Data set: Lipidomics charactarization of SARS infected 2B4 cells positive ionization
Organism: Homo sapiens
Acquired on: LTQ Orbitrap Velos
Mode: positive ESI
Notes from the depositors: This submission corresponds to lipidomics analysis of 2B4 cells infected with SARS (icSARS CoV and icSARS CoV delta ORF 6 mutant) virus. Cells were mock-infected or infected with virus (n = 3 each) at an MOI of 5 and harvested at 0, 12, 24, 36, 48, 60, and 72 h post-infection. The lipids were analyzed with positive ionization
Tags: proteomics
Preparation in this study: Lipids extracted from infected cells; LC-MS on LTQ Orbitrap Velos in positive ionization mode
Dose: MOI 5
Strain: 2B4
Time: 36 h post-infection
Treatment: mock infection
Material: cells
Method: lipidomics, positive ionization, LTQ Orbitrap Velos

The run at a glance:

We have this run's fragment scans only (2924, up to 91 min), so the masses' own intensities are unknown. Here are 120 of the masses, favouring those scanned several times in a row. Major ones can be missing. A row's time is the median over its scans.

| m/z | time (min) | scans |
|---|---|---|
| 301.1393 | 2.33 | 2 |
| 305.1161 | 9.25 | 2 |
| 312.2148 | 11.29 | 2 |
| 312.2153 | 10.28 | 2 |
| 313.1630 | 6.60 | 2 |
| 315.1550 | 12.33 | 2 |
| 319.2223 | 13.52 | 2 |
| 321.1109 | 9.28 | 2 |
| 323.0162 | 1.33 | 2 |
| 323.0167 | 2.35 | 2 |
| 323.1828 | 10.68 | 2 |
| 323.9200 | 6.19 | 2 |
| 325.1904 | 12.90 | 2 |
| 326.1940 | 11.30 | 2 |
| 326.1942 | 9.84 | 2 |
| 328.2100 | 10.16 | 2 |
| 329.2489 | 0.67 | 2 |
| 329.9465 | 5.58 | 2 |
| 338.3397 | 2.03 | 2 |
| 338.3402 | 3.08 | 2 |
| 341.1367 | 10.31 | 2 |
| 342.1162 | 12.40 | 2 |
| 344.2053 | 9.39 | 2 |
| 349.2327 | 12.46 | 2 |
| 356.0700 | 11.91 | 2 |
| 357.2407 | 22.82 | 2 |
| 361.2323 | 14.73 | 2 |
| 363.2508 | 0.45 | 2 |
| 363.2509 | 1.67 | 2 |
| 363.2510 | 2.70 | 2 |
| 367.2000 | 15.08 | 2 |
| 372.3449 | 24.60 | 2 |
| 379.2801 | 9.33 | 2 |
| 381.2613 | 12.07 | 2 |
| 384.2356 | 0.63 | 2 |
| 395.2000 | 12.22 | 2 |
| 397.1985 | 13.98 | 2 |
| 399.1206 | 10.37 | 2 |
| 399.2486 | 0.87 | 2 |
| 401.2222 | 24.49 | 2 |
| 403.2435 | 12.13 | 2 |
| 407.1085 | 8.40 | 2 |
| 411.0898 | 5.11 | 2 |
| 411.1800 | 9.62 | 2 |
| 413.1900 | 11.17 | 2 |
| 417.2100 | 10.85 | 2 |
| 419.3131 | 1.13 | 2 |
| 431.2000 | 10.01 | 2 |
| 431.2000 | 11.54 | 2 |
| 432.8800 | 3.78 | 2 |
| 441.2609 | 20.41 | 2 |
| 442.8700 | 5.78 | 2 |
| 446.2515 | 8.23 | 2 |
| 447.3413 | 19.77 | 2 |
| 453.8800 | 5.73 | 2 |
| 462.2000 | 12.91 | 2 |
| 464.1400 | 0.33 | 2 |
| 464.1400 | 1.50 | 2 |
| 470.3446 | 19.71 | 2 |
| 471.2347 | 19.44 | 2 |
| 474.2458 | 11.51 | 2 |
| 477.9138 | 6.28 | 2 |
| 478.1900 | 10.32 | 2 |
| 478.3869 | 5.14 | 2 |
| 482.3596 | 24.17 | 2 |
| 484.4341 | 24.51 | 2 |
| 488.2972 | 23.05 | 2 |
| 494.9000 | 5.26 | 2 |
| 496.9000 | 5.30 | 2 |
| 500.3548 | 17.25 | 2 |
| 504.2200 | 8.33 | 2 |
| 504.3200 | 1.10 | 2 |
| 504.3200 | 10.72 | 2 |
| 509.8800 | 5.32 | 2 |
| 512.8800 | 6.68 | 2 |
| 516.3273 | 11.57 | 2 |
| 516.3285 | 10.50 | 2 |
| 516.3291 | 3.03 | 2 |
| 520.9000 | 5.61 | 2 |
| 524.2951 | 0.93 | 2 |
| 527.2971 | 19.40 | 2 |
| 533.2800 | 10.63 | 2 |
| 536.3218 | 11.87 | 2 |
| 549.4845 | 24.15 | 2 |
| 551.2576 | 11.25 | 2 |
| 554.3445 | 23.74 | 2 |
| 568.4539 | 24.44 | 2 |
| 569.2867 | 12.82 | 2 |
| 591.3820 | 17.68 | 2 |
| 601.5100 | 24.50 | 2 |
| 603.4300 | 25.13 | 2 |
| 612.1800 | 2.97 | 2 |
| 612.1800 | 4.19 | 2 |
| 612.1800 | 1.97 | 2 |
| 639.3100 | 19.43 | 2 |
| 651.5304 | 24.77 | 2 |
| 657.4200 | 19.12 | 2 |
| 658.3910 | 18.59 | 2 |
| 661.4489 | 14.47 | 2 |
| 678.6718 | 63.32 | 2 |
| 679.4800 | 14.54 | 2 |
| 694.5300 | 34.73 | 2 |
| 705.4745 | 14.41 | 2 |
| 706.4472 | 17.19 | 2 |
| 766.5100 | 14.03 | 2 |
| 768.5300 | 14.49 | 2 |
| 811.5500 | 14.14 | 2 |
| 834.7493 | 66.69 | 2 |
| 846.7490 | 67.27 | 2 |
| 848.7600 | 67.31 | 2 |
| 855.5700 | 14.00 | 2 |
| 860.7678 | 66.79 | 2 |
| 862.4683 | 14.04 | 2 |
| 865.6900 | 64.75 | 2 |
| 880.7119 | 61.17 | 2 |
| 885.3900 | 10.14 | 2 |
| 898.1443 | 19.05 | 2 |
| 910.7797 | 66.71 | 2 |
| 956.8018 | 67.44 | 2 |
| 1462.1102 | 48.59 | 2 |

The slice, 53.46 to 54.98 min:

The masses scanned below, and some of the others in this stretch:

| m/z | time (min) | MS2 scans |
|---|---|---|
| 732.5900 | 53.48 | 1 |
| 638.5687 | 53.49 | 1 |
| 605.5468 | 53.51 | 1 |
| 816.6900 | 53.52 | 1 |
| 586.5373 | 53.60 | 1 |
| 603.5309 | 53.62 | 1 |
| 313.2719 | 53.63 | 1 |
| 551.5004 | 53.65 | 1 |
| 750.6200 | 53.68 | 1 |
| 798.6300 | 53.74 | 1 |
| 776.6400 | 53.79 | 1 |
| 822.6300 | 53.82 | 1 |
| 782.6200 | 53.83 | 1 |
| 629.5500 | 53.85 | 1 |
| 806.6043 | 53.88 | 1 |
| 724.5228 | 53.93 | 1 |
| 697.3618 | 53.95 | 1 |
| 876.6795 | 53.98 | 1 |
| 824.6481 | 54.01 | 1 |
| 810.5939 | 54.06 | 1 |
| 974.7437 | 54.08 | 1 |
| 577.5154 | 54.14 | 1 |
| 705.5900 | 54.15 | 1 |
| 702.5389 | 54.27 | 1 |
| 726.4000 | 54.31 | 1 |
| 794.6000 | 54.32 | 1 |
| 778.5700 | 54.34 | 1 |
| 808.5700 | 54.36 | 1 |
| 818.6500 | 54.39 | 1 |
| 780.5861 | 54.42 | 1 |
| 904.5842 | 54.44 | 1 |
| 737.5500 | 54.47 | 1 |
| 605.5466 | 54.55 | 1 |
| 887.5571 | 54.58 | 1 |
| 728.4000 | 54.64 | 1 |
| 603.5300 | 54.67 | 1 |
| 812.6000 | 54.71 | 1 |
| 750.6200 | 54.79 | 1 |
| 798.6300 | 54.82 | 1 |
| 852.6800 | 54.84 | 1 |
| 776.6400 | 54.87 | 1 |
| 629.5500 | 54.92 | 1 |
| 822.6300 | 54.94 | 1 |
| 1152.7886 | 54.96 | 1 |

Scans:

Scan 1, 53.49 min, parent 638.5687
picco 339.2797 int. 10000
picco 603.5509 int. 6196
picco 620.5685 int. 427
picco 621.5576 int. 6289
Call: Best ion formula, uncertain: C39H76NO5+. Much of the strong signal is not assigned to this ion.

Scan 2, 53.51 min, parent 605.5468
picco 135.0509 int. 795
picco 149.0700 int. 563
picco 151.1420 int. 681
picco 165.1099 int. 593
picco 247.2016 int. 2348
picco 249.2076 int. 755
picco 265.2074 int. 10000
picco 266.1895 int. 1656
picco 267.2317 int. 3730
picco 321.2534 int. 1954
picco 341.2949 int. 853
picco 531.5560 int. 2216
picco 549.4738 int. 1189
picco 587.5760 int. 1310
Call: Best ion formula, uncertain: C39H73O4+.

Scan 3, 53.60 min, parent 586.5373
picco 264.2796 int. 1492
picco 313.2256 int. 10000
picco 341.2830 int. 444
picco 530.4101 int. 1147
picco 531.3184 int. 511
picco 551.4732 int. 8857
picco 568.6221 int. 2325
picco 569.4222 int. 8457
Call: Best ion formula, uncertain: C35H72NO5+. This scan alone may not settle the call. Much of the strong signal is not assigned to this ion.

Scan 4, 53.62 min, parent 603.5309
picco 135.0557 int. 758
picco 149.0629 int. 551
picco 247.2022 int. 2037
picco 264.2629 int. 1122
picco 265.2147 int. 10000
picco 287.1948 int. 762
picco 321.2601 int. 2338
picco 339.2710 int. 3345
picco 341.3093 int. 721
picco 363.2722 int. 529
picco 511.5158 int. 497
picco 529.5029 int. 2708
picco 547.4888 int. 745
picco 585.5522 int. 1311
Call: Best ion formula, uncertain: C39H71O4+.

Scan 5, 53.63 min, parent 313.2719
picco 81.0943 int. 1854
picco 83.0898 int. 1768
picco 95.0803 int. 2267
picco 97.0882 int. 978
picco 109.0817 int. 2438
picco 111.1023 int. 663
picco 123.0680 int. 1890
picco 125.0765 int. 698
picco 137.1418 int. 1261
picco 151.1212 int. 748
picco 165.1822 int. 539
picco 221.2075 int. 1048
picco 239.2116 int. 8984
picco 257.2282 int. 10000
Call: Best ion formula, uncertain: C19H37O3+. This scan alone may not settle the call. Much of the strong signal is not assigned to this ion.

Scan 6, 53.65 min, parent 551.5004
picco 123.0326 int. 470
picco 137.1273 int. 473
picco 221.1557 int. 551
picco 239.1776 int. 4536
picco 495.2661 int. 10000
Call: The ion is C35H67O4+. This scan alone may not settle the call.

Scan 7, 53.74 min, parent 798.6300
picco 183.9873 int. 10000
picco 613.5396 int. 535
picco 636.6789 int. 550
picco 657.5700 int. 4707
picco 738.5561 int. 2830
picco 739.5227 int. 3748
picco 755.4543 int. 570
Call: Best ion formula, uncertain: C46H89NO7P+. This scan alone may not settle the call.

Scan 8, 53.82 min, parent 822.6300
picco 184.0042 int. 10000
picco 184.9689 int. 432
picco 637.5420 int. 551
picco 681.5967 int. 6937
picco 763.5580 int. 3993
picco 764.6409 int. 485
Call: The ion is C48H89NO7P+. This scan alone may not settle the call.

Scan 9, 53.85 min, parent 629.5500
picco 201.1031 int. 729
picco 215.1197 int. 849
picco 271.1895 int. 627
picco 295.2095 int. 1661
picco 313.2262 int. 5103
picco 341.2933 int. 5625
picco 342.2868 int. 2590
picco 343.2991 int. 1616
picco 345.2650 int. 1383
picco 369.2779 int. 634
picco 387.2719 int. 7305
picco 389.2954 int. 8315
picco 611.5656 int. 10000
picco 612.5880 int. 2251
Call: Best ion formula, uncertain: C41H73O4+. This scan alone may not settle the call. Much of the strong signal is not assigned to this ion.

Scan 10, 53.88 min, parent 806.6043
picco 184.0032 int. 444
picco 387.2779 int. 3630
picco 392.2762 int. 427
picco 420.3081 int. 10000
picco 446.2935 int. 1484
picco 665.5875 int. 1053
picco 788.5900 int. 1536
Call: Ion C47H85NO7P+, likely [M+H]+ of C47H84NO7P; structure open. This scan alone may not settle the call. Estimated probability 0.81.
Peak assignments: m/z 788.5900 C47H83NO6P+ loss of H2O; m/z 665.5875 C45H77O3+ loss of C2H8NO4P; m/z 446.2935 C27H43O3P+•; m/z 420.3081 C25H42NO4+; m/z 392.2762 C23H38NO4+

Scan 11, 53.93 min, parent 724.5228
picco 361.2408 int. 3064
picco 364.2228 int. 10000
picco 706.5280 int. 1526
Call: Best ion formula, uncertain: C41H75NO7P+. This scan alone may not settle the call. Estimated probability 0.80.

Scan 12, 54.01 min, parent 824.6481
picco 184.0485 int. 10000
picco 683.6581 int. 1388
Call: Best ion formula, uncertain: C48H91NO7P+. This scan alone may not settle the call. Estimated probability 0.90.

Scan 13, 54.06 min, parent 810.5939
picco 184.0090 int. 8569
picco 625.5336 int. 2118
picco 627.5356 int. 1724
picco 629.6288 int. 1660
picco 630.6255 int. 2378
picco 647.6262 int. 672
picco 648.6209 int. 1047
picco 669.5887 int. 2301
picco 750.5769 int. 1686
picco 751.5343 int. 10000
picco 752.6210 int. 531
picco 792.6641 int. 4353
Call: Best ion formula, uncertain: C46H85NO8P+. This scan alone may not settle the call.

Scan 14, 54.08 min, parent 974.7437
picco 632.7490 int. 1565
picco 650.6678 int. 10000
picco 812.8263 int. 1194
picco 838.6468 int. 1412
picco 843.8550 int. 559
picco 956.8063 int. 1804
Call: Best ion formula, uncertain: C54H104NO13+. This scan alone may not settle the call. Estimated probability 0.70.
Peak assignments: m/z 838.6468 C49H90O10+•; m/z 650.6678 C47H86+•

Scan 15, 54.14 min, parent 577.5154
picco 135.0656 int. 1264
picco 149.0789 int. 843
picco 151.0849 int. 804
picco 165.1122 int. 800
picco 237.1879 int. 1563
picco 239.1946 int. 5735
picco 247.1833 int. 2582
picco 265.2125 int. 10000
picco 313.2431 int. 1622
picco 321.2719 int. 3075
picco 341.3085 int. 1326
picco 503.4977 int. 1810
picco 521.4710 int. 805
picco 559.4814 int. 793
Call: Best ion formula, uncertain: C37H69O4+.

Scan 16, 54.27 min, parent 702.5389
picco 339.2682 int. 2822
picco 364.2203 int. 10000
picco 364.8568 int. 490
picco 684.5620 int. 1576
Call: Best ion formula, uncertain: C39H77NO7P+. This scan alone may not settle the call.

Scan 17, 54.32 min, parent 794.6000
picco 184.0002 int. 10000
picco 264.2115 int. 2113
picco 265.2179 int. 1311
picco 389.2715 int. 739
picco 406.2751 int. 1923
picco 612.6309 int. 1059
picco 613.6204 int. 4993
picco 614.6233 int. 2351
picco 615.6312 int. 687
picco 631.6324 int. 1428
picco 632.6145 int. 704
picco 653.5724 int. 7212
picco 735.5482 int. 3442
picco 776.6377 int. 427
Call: Best ion formula, uncertain: C46H85NO7P+. This scan alone may not settle the call. Estimated probability 0.70.
Peak assignments: m/z 735.5482 C43H78NO6P+•; m/z 631.6324 C43H83O2+ loss of C3H2NO5P; m/z 184.0002 C3H7NO6P+

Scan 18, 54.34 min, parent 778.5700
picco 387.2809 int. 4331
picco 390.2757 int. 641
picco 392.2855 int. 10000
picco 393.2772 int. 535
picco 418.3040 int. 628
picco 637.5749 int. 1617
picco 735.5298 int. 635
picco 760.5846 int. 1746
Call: The ion is C45H81NO7P+.

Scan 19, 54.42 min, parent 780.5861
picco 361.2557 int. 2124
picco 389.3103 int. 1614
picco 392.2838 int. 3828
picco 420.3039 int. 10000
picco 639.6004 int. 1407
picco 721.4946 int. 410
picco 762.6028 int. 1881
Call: Best ion formula, uncertain: C45H83NO7P+.

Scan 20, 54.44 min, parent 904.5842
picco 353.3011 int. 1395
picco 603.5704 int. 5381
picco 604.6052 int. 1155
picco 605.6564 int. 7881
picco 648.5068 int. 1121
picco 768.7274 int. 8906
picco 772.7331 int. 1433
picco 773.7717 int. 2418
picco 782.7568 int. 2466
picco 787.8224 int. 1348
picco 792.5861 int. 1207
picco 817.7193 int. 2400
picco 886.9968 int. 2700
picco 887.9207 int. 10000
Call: Best ion formula, uncertain: C47H87NO13P+. This scan alone may not settle the call. Much of the strong signal is not assigned to this ion.

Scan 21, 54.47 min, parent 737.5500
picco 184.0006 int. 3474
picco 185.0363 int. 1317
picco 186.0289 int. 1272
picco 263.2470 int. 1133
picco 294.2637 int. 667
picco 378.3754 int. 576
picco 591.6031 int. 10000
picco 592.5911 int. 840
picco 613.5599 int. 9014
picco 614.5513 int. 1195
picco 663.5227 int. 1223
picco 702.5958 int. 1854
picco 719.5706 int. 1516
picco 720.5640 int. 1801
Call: Best ion formula, uncertain: C42H78N2O6P+. This scan alone may not settle the call.

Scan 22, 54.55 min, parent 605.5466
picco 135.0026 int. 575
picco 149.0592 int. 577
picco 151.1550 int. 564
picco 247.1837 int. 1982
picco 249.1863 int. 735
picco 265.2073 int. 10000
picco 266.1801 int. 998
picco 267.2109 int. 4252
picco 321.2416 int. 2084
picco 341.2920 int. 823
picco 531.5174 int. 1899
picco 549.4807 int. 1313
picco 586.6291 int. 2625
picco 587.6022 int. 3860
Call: Best ion formula, uncertain: C39H73O4+. This scan alone may not settle the call.

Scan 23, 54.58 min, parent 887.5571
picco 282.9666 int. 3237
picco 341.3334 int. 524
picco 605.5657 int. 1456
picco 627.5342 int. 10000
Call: Ion C45H85NaO13P+, likely [M+Na]+ of C45H85O13P; structure open. This scan alone may not settle the call. Estimated probability 0.86.
Peak assignments: m/z 627.5342 C41H71O4+; m/z 605.5657 C43H73O+

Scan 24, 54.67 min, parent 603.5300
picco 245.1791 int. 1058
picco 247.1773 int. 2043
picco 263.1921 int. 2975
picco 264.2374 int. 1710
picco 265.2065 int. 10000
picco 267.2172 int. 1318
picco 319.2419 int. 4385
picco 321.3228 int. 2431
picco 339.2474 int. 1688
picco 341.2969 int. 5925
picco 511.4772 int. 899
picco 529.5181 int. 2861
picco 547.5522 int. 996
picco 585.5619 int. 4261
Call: Best ion formula, uncertain: C39H71O4+. This scan alone may not settle the call.

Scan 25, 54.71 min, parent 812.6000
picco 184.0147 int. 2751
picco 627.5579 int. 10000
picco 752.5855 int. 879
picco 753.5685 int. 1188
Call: Best ion formula, uncertain: C46H85NO8P+. The selected precursor is its M+2 isotope peak. Estimated probability 0.61.

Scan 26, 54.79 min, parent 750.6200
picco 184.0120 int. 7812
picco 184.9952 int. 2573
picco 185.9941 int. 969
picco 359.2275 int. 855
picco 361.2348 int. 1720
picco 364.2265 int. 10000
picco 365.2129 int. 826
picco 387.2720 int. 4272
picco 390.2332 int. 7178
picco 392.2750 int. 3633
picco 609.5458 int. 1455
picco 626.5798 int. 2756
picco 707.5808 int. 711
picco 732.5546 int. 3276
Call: A weak lead: HexCer 39:2;O2, C45H85NO8, [M+H-H2O]+. Estimated probability 0.52.
Peak assignments: m/z 707.5808 C43H79O7+ loss of C2H5N; m/z 609.5458 C38H73O5+ loss of C7H11NO2; m/z 387.2720 C21H39O6+; m/z 364.2265 C24H30NO2+; m/z 361.2348 C22H33O4+

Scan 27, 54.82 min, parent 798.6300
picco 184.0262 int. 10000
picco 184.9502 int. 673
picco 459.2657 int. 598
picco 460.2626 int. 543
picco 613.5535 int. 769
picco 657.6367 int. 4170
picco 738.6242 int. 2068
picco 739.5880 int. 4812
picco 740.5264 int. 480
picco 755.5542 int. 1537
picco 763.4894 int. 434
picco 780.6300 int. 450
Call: Best ion formula, uncertain: C46H89NO7P+. This scan alone may not settle the call. Estimated probability 0.56.
Peak assignments: m/z 739.5880 C43H82NO6P+•; m/z 613.5535 C41H73O3+; m/z 184.0262 C8H9O3P+•

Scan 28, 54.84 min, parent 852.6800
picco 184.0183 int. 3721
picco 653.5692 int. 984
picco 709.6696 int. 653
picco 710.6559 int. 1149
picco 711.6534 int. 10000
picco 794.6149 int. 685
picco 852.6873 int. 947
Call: Ion C50H95NO7P+, likely [M+H]+ of C50H94NO7P; structure open. This scan alone may not settle the call. Estimated probability 0.80.
Peak assignments: m/z 852.6873 C50H95NO7P+ precursor; m/z 710.6559 C44H89NO3P+ loss of C6H6O4

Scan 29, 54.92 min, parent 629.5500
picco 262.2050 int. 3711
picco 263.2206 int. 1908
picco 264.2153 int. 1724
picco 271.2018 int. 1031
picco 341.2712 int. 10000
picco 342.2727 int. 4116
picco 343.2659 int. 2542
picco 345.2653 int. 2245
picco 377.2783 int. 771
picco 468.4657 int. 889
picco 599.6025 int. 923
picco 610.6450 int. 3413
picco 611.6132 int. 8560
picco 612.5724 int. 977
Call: Best ion formula, uncertain: C41H73O4+. This scan alone may not settle the call.

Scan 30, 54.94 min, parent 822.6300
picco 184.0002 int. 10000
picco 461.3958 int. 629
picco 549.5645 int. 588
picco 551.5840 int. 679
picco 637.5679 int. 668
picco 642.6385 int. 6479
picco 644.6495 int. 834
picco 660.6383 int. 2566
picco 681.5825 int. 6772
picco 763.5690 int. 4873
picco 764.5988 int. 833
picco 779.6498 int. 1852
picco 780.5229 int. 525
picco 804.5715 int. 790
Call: Best ion formula, uncertain: C48H89NO7P+.
Peak assignments: m/z 681.5825 C45H77O4+; m/z 642.6385 C40H84NO4+ loss of C8H5O3P; m/z 461.3958 C30H53O3+; m/z 184.0002 C3H7NO6P+

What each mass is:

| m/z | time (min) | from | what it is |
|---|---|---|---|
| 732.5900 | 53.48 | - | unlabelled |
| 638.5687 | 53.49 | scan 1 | tentatively C39H76NO5+ (the spectrum may be mixed) |
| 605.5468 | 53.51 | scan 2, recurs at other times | tentatively C39H73O4+ (perhaps background, or a peak's tail) |
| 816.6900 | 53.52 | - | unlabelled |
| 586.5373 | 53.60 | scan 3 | tentatively C35H72NO5+ (the spectrum may be mixed) |
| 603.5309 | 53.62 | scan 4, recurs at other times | tentatively C39H71O4+ (perhaps background, or a peak's tail) |
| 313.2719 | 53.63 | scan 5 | tentatively C19H37O3+ (the spectrum may be mixed) |
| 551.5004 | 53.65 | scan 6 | probably C35H67O4+ |
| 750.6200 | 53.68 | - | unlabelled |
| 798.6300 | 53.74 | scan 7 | tentatively C46H89NO7P+ |
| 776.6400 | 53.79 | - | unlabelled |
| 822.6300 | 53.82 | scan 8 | probably C48H89NO7P+ |
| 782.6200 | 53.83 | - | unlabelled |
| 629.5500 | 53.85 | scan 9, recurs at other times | tentatively C41H73O4+ (the spectrum may be mixed) (perhaps background, or a peak's tail) |
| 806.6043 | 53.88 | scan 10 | probably C47H84NO7P [M+H]+ |
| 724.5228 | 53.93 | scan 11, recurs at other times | tentatively C41H75NO7P+ (perhaps background, or a peak's tail) |
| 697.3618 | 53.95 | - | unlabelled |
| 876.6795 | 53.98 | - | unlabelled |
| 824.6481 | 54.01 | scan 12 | tentatively C48H91NO7P+ |
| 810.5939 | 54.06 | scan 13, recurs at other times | tentatively C46H85NO8P+ (perhaps background, or a peak's tail) |
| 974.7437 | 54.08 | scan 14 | tentatively C54H104NO13+ |
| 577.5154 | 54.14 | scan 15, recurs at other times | tentatively C37H69O4+ (perhaps background, or a peak's tail) |
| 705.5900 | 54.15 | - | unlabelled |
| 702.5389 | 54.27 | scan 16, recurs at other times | tentatively C39H77NO7P+ (perhaps background, or a peak's tail) |
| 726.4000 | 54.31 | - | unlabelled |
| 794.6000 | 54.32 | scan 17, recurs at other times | tentatively C46H85NO7P+ (perhaps background, or a peak's tail) |
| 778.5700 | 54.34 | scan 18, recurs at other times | probably C45H81NO7P+ (perhaps background, or a peak's tail) |
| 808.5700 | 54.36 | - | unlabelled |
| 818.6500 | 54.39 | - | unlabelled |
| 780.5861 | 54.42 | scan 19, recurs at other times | tentatively C45H83NO7P+ (perhaps background, or a peak's tail) |
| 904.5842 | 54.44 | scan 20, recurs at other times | tentatively C47H87NO13P+ (the spectrum may be mixed) (perhaps background, or a peak's tail) |
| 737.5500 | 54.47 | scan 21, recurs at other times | tentatively C42H78N2O6P+ (perhaps background, or a peak's tail) |
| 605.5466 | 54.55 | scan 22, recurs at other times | tentatively C39H73O4+ (perhaps background, or a peak's tail) |
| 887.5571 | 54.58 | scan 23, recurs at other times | probably C45H85O13P [M+Na]+ (perhaps background, or a peak's tail) |
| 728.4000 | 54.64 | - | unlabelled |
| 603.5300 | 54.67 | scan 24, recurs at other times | tentatively C39H71O4+ (perhaps background, or a peak's tail) |
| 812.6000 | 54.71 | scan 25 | perhaps an isotope peak of C46H85NO8P+ |
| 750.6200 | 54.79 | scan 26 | tentatively HexCer 39:2;O2, C45H85NO8 [M+H-H2O]+ |
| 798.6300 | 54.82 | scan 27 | tentatively C46H89NO7P+ |
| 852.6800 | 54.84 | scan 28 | probably C50H94NO7P [M+H]+ |
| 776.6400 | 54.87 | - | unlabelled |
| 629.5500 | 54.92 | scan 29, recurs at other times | tentatively C41H73O4+ (perhaps background, or a peak's tail) |
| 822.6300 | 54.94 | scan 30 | tentatively C48H89NO7P+ |
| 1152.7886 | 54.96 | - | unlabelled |